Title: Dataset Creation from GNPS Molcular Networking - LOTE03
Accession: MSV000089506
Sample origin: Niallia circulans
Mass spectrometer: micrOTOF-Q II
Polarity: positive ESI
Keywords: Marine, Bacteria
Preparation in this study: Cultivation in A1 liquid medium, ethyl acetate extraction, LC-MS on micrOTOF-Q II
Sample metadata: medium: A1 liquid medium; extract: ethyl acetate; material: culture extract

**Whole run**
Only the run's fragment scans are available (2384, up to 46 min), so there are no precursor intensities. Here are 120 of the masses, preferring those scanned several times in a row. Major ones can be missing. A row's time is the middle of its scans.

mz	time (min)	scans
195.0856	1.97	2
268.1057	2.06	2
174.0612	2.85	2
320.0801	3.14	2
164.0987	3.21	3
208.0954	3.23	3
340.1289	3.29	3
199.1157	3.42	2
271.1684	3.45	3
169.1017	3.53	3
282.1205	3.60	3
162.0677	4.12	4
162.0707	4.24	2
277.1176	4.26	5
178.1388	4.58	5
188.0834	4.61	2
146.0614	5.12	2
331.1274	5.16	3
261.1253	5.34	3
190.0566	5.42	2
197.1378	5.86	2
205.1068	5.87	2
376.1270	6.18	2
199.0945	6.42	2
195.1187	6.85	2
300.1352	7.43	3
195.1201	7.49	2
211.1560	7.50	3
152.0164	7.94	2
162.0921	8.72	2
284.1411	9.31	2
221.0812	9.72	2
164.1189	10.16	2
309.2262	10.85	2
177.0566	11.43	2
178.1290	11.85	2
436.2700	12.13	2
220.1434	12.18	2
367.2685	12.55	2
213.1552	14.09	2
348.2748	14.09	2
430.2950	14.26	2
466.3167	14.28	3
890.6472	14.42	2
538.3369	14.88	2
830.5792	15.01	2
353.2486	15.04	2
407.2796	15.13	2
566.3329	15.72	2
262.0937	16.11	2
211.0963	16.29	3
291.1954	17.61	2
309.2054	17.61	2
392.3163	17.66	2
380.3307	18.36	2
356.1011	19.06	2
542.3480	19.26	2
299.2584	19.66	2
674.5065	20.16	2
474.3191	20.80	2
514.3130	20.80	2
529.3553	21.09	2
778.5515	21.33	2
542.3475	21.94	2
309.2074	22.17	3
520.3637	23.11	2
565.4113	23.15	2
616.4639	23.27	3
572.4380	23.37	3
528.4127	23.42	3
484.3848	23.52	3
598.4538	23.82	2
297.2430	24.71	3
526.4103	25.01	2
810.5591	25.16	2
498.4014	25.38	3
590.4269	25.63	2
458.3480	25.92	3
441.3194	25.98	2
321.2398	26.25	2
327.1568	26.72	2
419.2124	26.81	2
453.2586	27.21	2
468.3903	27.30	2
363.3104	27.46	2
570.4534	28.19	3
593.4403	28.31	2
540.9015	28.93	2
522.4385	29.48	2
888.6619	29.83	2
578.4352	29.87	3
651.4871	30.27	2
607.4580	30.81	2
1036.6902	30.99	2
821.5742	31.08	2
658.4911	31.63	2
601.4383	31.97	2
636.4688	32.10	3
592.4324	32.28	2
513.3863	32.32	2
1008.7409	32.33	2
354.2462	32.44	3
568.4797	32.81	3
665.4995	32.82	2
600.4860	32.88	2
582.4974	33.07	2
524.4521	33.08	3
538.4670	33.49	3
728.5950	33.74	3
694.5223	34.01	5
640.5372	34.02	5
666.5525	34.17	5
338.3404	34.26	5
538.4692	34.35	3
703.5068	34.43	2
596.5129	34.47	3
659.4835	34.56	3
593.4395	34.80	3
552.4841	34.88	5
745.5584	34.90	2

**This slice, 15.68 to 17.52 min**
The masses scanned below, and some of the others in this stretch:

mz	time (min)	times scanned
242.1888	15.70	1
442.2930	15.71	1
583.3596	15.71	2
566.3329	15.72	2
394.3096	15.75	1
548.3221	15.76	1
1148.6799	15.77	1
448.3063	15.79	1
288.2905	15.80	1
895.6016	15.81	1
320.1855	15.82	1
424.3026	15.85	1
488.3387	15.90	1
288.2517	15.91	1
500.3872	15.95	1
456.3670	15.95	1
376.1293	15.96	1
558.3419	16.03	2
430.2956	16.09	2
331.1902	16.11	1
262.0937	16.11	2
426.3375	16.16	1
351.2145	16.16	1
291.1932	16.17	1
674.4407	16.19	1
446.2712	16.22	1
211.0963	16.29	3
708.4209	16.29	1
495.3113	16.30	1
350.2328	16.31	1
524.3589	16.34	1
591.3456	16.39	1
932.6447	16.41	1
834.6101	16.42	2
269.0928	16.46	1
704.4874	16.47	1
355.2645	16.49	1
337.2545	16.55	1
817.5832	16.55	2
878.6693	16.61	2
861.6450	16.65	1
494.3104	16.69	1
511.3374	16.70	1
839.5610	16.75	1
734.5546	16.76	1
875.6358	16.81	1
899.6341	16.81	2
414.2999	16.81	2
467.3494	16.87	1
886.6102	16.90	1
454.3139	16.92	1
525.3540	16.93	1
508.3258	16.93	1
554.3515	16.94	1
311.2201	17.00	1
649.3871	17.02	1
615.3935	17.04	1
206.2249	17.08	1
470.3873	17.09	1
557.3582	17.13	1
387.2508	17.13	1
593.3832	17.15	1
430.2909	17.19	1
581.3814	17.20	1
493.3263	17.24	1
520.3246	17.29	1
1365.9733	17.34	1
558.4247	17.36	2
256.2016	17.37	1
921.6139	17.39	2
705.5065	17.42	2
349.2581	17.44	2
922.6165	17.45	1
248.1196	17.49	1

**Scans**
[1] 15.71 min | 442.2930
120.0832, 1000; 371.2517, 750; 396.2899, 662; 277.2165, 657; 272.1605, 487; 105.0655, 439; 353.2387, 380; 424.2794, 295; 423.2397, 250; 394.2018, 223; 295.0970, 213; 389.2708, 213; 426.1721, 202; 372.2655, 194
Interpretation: Mass differences fit CH2O2 to 396.2899. Fragments with one fitting formula: 105.0655 C3H9N2O2+.

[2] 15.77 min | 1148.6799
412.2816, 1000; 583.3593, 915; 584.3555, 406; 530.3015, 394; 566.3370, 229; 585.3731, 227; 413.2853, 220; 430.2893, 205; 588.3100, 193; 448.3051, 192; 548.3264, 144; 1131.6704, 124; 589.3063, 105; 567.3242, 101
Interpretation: Composition C60H98N3O18+; not identified further. This ion alone may not settle the call. Much of the strong signal is not assigned to this ion.

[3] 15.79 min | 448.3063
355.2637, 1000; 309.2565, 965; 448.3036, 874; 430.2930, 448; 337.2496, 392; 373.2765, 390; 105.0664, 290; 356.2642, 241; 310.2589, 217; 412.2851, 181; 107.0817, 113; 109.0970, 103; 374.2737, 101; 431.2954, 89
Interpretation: Composition C26H42NO5+; not identified further. This scan alone may not settle the call. Confidence 0.92.
Assigned peaks:
- m/z 448.3036 precursor
- m/z 430.2930 C26H40NO4+
- m/z 412.2851 C26H38NO3+
- m/z 373.2765 C24H37O3+
- m/z 355.2637 C24H35O2+
- m/z 309.2565 C23H33+

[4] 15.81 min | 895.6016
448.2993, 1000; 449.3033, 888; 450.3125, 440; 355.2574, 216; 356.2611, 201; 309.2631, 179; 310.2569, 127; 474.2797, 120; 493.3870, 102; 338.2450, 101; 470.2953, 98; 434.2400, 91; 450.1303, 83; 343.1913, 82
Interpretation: Best ion formula, uncertain: C52H83N2O10+. This ion alone may not settle the call. Confidence 0.64.
Assigned peaks:
- m/z 474.2797 C34H36NO+
- m/z 470.2953 C21H44NO10+
- m/z 448.2993 C33H38N+
- m/z 434.2400 C20H36NO9+
- m/z 356.2611 C23H34NO2+
- m/z 355.2574 C19H35N2O4+
- m/z 343.1913 C21H27O4+
- m/z 338.2450 C20H34O4+•

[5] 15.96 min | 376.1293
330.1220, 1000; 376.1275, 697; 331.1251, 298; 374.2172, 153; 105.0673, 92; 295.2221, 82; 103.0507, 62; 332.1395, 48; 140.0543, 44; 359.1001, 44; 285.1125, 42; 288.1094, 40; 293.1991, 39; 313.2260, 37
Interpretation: Best ion formula, uncertain: C21H18N3O4+. Confidence 0.63.
Assigned peaks:
- m/z 376.1275 precursor
- m/z 332.1395 C20H18N3O2+
- m/z 330.1220 C20H16N3O2+
- m/z 103.0507 C3H7N2O2+

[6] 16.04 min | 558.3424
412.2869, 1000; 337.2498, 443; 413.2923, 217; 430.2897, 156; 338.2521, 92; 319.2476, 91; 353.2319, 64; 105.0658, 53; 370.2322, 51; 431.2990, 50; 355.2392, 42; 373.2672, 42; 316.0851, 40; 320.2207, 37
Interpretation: Best ion formula, uncertain: C32H48NO7+. Confidence 0.76.
Assigned peaks:
- m/z 431.2990 C23H43O7+
- m/z 430.2897 C30H38O2+•
- m/z 412.2869 C26H38NO3+
- m/z 353.2319 C20H33O5+
- m/z 319.2476 C17H35O5+

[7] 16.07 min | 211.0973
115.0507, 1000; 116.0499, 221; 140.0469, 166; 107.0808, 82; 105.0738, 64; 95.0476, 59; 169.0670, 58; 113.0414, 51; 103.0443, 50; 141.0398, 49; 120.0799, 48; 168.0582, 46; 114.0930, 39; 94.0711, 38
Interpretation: Fragments with one fitting formula: 116.0499 C8H6N+.

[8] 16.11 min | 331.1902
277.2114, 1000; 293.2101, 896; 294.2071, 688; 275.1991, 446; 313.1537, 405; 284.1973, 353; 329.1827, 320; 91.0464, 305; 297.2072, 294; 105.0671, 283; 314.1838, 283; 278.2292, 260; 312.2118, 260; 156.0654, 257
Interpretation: Not annotated.

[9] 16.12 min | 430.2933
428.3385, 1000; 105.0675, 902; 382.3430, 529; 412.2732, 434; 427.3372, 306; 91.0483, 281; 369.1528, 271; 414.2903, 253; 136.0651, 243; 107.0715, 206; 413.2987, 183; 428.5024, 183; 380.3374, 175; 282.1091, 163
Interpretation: Unknown.

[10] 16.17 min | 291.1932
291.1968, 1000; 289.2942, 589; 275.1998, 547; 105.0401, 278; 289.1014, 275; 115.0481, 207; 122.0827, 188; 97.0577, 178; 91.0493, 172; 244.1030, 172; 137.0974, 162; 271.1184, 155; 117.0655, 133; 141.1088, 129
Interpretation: Fragments with one fitting formula: 137.0974 C9H13O+.

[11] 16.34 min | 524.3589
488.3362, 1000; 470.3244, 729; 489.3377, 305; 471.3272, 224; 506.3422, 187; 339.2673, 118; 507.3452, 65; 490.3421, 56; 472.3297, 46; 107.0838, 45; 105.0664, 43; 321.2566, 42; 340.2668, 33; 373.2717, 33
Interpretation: Likely formula C29H49NO7 ([M+H]+, ion C29H50NO7+). Confidence 0.90. Class: Steroids and steroid derivatives.
Ranked candidates for C29H49NO7 [M+H]+:
- 21% CC(CCC(=O)NCC(=O)OCC(O)CO)C1CCC2C3CCC4CC(O)CCC4(C)C3CC(O)C12C (in silico)
- 79% something else
Assigned peaks:
- m/z 488.3362 C29H46NO5+

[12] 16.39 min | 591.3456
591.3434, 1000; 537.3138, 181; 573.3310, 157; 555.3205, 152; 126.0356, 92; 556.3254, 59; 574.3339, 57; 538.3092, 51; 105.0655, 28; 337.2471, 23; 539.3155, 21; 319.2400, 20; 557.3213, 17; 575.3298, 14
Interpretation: Mass differences fit 3 H2O to 537.3138. Fragments with one fitting formula: 105.0655 C3H9N2O2+.

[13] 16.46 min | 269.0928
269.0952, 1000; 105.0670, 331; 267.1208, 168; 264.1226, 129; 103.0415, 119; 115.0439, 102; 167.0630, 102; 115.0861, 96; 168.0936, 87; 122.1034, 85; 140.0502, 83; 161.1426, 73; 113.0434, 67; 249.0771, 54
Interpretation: Mass differences fit C5H7NO3 to 140.0502. Fragments with one fitting formula: 115.0861 C5H11N2O+.

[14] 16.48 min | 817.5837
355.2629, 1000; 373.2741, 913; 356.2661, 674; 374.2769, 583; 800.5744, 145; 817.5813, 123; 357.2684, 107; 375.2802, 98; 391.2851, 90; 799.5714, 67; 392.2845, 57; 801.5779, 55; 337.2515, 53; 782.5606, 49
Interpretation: Composition C48H81O10+; not identified further. This scan alone may not settle the call. Confidence 0.94.
Assigned peaks:
- m/z 817.5813 precursor
- m/z 799.5714 C48H79O9+
- m/z 391.2851 C24H39O4+
- m/z 373.2741 C24H37O3+
- m/z 355.2629 C24H35O2+
- m/z 337.2515 C24H33O+

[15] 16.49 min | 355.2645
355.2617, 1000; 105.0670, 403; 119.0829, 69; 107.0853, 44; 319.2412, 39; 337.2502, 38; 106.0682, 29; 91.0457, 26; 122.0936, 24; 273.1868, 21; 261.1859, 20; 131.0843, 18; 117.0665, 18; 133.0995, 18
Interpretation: Best ion formula, uncertain: C24H35O2+. This ion alone may not settle the call.

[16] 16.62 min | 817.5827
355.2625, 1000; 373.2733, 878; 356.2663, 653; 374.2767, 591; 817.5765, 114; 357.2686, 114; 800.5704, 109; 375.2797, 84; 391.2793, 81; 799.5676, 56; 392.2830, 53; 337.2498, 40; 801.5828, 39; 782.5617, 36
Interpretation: Best ion formula, uncertain: C48H81O10+. This scan alone may not settle the call. Confidence 0.70.
Assigned peaks:
- m/z 817.5765 precursor
- m/z 799.5676 C48H79O9+
- m/z 373.2733 C24H37O3+
- m/z 355.2625 C24H35O2+

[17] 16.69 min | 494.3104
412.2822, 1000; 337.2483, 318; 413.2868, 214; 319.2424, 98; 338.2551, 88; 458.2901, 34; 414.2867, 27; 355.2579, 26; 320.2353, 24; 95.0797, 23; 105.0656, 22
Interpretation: Best ion formula, uncertain: C27H44NO7+. This ion alone may not settle the call. Confidence 0.78.
Assigned peaks:
- m/z 338.2551 C16H36NO6+
- m/z 319.2424 C24H31+

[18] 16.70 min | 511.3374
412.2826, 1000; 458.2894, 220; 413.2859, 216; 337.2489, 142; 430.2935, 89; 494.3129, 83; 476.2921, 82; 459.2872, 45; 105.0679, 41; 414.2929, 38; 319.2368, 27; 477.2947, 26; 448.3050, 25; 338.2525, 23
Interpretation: Best ion formula, uncertain: C27H47N2O7+. Confidence 0.81.
Assigned peaks:
- m/z 494.3129 C27H44NO7+
- m/z 459.2872 C26H39N2O5+
- m/z 458.2894 C27H40NO5+
- m/z 337.2489 C19H33N2O3+

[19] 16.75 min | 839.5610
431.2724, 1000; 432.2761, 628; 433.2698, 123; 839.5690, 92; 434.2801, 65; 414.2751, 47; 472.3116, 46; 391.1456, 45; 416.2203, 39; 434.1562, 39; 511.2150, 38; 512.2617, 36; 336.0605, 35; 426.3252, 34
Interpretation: Composition C48H80NaO10+; not identified further. This scan alone may not settle the call. Confidence 0.91.
Assigned peaks:
- m/z 839.5690 precursor
- m/z 433.2698 C27H38NaO3+

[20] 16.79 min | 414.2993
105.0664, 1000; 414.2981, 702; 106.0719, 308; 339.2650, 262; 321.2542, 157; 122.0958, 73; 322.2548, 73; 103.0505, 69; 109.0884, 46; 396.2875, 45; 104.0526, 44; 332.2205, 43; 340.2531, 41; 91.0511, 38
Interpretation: Best ion formula, uncertain: C26H40NO3+. This scan alone may not settle the call. Much of the strong signal is not assigned to this ion.

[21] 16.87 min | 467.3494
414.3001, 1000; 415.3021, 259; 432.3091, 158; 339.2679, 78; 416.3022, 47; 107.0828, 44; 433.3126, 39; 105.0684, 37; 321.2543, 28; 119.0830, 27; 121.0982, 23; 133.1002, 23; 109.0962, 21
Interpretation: Likely formula C26H43NO5 ([M+NH4]+, ion C26H47N2O5+). Confidence 0.99. Class: Steroids and steroid derivatives.
Ranked candidates for C26H43NO5 [M+NH4]+:
- 24% Glycohyodeoxycholic acid, CC(CCC(=O)NCC(=O)O)C1CCC2C3CC(O)C4CC(O)CCC4(C)C3CCC12C
- 23% glycodeoxycholic acid, CC(CCC(=O)NCC(=O)O)C1CCC2C3CCC4CC(O)CCC4(C)C3CC(O)C12C
- 53% something else
Assigned peaks:
- m/z 432.3091 C26H42NO4+
- m/z 414.3001 C26H40NO3+
- m/z 339.2679 C24H35O+

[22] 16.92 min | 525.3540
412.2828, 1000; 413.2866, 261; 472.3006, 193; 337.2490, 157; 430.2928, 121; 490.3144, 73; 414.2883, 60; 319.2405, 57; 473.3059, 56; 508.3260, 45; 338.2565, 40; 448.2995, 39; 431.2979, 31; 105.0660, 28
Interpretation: Likely formula C28H45NO7 ([M+NH4]+, ion C28H49N2O7+). Confidence 0.87. Class: Steroids and steroid derivatives.
Ranked candidates for C28H45NO7 [M+NH4]+:
- 9% CC(=O)OC1CCC2(C)C(C1)CC(O)C1C2CC(O)C2(C)C(C(C)CCC(=O)NCC(=O)O)CCC12 (in silico)
- 4% CC(=O)OC1CC2C(C(O)CC3CC(O)CCC32C)C2CCC(C(C)CCC(=O)NCC(=O)O)C12C (in silico)
- 4% CC(=O)OC1CC2CC(O)CCC2(C)C2CC(O)C3(C)C(C(C)CCC(=O)NCC(=O)O)CCC3C12 (in silico)
- 83% something else
Assigned peaks:
- m/z 508.3260 C28H46NO7+
- m/z 490.3144 C28H44NO6+
- m/z 337.2490 C19H33N2O3+
- m/z 319.2405 C19H31N2O2+

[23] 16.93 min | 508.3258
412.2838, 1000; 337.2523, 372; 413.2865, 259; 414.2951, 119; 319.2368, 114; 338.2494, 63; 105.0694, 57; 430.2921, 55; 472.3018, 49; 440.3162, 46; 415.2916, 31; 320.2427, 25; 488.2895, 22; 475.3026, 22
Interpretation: Elutes with scan 22, and the two masses fit one molecule, C28H45NO7, as [M+NH4]+ there and [M+H]+ here. So this ion is probably C28H46NO7+.
Assigned peaks:
- m/z 412.2838 C26H38NO3+
- m/z 105.0694 C8H9+

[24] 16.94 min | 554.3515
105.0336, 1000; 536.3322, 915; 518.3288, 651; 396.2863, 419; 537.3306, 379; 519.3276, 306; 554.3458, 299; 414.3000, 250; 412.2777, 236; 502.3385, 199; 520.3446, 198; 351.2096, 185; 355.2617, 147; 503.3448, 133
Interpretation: Mass differences fit 2 H2O to 518.3288.

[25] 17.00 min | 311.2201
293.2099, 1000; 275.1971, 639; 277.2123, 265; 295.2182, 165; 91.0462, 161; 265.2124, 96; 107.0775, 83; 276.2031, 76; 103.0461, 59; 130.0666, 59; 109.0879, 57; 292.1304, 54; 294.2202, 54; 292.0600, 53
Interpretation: Best ion formula, uncertain: C18H31O4+. This scan alone may not settle the call.

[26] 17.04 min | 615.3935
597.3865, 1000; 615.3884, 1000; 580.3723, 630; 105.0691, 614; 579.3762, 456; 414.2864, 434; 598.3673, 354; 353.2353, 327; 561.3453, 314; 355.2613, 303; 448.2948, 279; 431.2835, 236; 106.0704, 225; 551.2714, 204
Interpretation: Mass differences fit NH3 to 598.3673, H2O to 597.3865.

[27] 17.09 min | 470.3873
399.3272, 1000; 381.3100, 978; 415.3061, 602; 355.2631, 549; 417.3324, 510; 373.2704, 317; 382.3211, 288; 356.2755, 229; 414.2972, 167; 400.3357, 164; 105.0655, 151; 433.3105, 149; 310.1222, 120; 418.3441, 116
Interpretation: Best ion formula, uncertain: C27H52NO5+. This scan alone may not settle the call. Much of the strong signal is not assigned to this ion.

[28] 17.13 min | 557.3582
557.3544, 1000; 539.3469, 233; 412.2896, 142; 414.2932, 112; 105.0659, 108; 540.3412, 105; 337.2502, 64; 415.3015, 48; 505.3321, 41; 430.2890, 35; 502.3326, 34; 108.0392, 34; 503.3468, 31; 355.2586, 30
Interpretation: Mass differences fit H2O to 539.3469. Candidate ion formulas, none certain: C32H49N2O6+ 0.89. Top candidate: [M+H]+ of C32H48N2O6. Assuming C32H49N2O6+: assigned ions: 539.3469 C32H47N2O5+, 503.3468 C29H47N2O5+, 415.3015 C30H39O+, 355.2586 C19H35N2O4+, 337.2502 C19H33N2O3+, 105.0659 C3H9N2O2+.

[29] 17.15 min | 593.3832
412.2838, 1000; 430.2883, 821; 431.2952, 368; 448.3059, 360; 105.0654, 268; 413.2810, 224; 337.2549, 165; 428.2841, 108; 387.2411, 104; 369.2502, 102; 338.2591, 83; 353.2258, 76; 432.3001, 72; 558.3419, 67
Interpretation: Best ion formula, uncertain: C32H53N2O8+. Confidence 0.79.
Assigned peaks:
- m/z 558.3419 C32H48NO7+
- m/z 448.3059 C26H42NO5+
- m/z 431.2952 C30H39O2+
- m/z 430.2883 C30H38O2+•
- m/z 428.2841 C29H36N2O+•
- m/z 413.2810 C25H37N2O3+
- m/z 412.2838 C26H38NO3+
- m/z 369.2502 C17H37O8+
- m/z 337.2549 C24H33O+
- m/z 105.0654 C3H9N2O2+

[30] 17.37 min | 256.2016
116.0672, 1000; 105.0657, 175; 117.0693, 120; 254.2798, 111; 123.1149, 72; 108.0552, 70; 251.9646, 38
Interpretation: Fragments with one fitting formula: 105.0657 C3H9N2O2+.

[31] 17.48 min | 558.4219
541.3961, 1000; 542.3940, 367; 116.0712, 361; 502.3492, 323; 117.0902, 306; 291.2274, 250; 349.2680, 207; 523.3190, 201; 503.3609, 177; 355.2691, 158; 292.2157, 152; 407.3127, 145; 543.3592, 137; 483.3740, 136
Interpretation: Mass differences fit NH3 to 541.3961. Fragments with one fitting formula: 116.0712 C5H10NO2+.

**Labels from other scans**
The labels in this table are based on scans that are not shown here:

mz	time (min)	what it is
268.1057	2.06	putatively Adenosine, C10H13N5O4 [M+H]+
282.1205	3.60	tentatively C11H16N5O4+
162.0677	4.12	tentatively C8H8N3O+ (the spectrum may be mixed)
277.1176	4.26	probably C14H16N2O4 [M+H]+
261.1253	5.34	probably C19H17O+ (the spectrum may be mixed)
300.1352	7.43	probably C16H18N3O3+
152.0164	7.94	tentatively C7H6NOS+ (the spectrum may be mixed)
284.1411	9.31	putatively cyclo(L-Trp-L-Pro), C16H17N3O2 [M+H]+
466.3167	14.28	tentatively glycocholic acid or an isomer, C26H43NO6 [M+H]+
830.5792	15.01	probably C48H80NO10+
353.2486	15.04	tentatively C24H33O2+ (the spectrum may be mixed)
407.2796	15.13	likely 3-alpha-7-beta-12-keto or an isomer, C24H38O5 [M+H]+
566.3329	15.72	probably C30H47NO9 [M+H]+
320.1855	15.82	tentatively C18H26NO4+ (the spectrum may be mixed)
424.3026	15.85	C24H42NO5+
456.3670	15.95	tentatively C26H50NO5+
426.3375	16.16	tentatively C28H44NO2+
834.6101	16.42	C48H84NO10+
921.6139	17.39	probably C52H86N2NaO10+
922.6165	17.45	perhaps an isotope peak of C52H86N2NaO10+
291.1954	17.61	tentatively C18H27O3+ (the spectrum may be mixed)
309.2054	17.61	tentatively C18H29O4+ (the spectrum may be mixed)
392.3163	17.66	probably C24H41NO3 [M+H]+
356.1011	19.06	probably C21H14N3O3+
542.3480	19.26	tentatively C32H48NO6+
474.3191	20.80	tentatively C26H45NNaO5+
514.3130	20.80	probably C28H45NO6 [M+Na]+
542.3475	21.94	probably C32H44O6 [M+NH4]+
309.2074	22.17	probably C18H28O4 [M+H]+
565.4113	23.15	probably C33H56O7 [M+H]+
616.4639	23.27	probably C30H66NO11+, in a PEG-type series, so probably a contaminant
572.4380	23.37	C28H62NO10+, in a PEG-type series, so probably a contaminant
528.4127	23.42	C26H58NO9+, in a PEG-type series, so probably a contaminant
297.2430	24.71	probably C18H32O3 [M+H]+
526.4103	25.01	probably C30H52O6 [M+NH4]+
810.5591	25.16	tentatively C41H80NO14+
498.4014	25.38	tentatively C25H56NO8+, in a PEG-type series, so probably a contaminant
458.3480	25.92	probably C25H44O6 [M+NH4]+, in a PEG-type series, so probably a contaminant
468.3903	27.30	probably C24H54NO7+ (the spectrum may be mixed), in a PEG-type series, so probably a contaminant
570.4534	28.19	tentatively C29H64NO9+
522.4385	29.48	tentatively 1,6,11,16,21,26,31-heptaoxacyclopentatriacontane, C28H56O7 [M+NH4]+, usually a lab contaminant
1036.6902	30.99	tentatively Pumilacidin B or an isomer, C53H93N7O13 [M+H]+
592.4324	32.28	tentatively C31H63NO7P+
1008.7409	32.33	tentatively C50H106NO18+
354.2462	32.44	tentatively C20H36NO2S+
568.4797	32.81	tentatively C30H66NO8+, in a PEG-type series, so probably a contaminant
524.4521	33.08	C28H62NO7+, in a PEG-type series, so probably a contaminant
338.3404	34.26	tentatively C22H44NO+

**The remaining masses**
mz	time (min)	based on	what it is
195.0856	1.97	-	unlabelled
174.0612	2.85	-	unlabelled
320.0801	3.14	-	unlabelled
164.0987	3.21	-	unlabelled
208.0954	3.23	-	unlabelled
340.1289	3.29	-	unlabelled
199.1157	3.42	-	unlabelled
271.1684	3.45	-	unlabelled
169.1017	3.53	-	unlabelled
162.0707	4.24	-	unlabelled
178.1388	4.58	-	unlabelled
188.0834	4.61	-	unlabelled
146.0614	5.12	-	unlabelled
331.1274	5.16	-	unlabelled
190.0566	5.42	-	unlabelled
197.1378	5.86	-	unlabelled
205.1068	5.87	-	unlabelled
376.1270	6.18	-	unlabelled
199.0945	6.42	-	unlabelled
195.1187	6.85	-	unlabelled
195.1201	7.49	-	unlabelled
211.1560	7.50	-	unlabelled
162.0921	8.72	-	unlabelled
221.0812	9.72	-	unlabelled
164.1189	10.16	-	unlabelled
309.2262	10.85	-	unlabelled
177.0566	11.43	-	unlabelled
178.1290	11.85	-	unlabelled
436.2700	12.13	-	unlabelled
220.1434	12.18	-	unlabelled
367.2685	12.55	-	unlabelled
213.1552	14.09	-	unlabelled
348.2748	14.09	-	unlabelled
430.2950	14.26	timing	probably [M+H-2H2O]+ of the molecule that gives 466.3167 (tentatively glycocholic acid or an isomer)
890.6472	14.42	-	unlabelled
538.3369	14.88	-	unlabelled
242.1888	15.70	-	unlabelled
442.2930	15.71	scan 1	unlabelled
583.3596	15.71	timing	probably [M+NH4]+ of the molecule that gives 566.3329 (C30H47NO9)
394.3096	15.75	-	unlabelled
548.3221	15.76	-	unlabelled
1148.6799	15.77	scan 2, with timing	probably [2M+NH4]+ of the molecule that gives 566.3329 (C30H47NO9)
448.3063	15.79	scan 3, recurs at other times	probably C26H42NO5+ (perhaps background, or a peak's tail)
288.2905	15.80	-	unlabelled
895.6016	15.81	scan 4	tentatively C52H83N2O10+
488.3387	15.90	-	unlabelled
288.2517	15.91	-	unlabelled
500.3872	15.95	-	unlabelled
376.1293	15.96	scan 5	tentatively C21H18N3O4+
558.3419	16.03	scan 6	tentatively C32H48NO7+
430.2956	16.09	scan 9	unlabelled
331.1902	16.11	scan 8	unlabelled
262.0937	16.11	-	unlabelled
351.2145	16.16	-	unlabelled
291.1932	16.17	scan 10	unlabelled
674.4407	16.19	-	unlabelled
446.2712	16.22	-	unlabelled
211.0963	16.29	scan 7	unlabelled
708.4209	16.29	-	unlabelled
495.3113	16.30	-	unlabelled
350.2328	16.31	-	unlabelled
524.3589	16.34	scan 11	probably C29H49NO7 [M+H]+
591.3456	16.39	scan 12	unlabelled
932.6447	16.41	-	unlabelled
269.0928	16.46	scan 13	unlabelled
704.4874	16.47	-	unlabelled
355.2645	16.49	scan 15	tentatively C24H35O2+
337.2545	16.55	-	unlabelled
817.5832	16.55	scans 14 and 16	probably C48H81O10+
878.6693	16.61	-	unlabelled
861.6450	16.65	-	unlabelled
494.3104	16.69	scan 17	tentatively C27H44NO7+
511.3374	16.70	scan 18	tentatively C27H47N2O7+
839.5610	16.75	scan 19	probably C48H80NaO10+
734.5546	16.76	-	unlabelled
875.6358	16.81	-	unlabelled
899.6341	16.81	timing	probably [2M+H]+ of the molecule that gives 467.3494 (C26H43NO5)
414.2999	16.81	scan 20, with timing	probably [M+H-2H2O]+ of the molecule that gives 467.3494 (C26H43NO5)
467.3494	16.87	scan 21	probably C26H43NO5 [M+NH4]+
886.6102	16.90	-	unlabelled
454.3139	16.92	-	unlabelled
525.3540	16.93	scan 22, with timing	probably [M+NH4]+ of the molecule that gives 508.3258 (C28H45NO7)
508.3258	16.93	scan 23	probably C28H45NO7 [M+H]+
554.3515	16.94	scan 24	unlabelled
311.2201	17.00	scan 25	tentatively C18H31O4+
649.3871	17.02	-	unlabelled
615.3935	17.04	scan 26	unlabelled
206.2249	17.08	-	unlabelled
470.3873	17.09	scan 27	tentatively C27H52NO5+ (the spectrum may be mixed)
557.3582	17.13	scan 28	unlabelled
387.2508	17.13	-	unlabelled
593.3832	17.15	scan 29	tentatively C32H53N2O8+
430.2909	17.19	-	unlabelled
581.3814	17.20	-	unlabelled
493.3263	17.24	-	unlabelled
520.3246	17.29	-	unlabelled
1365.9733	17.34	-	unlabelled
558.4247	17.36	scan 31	unlabelled
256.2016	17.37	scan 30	unlabelled
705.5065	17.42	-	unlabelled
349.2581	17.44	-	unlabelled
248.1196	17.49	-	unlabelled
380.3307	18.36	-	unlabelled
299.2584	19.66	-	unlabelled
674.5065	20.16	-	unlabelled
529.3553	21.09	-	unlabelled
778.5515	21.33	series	probably an ethoxylated polymer, one of a series with steps of C2H4O
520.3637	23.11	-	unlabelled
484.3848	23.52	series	probably an ethoxylated polymer, one of a series with steps of C2H4O
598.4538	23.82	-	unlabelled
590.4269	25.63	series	probably an ethoxylated polymer, one of a series with steps of C2H4O
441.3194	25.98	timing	probably [M+H]+ of the molecule that gives 458.3480 (C25H44O6), in a PEG-type series, so probably a contaminant
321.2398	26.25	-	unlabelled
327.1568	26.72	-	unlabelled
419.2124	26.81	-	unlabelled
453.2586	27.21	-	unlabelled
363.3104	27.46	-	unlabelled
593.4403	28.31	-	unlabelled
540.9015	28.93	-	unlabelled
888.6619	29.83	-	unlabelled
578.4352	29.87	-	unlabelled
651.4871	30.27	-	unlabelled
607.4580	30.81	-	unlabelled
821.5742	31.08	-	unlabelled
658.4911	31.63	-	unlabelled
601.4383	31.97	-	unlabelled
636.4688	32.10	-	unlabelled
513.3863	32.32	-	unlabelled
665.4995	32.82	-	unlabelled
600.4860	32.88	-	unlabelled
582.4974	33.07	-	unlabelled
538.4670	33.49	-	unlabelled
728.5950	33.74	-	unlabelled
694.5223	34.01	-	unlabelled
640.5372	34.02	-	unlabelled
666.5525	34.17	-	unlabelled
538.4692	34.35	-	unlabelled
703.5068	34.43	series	probably an ethoxylated polymer, one of a series with steps of C2H4O
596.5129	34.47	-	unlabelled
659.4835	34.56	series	probably an ethoxylated polymer, one of a series with steps of C2H4O
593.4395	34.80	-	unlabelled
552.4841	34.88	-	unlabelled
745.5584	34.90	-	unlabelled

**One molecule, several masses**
- At 14.28 min, 2 masses probably come from one molecule, tentatively glycocholic acid or an isomer (C26H43NO6): 466.3167 [M+H]+ and 430.2950 [M+H-2H2O]+.
- At 15.72 min, 3 masses probably come from one molecule, C30H47NO9: 566.3329 [M+H]+, 583.3596 [M+NH4]+ and 1148.6799 [2M+NH4]+.
- At 16.87 min, 3 masses probably come from one molecule, C26H43NO5: 467.3494 [M+NH4]+, 414.2999 [M+H-2H2O]+ and 899.6341 [2M+H]+.
- At 16.93 min, 2 masses probably come from one molecule, C28H45NO7: 508.3258 [M+H]+ and 525.3540 [M+NH4]+.
- At 25.92 min, 2 masses probably come from one molecule, C25H44O6, in a PEG-type series, so probably a contaminant: 458.3480 [M+NH4]+ and 441.3194 [M+H]+.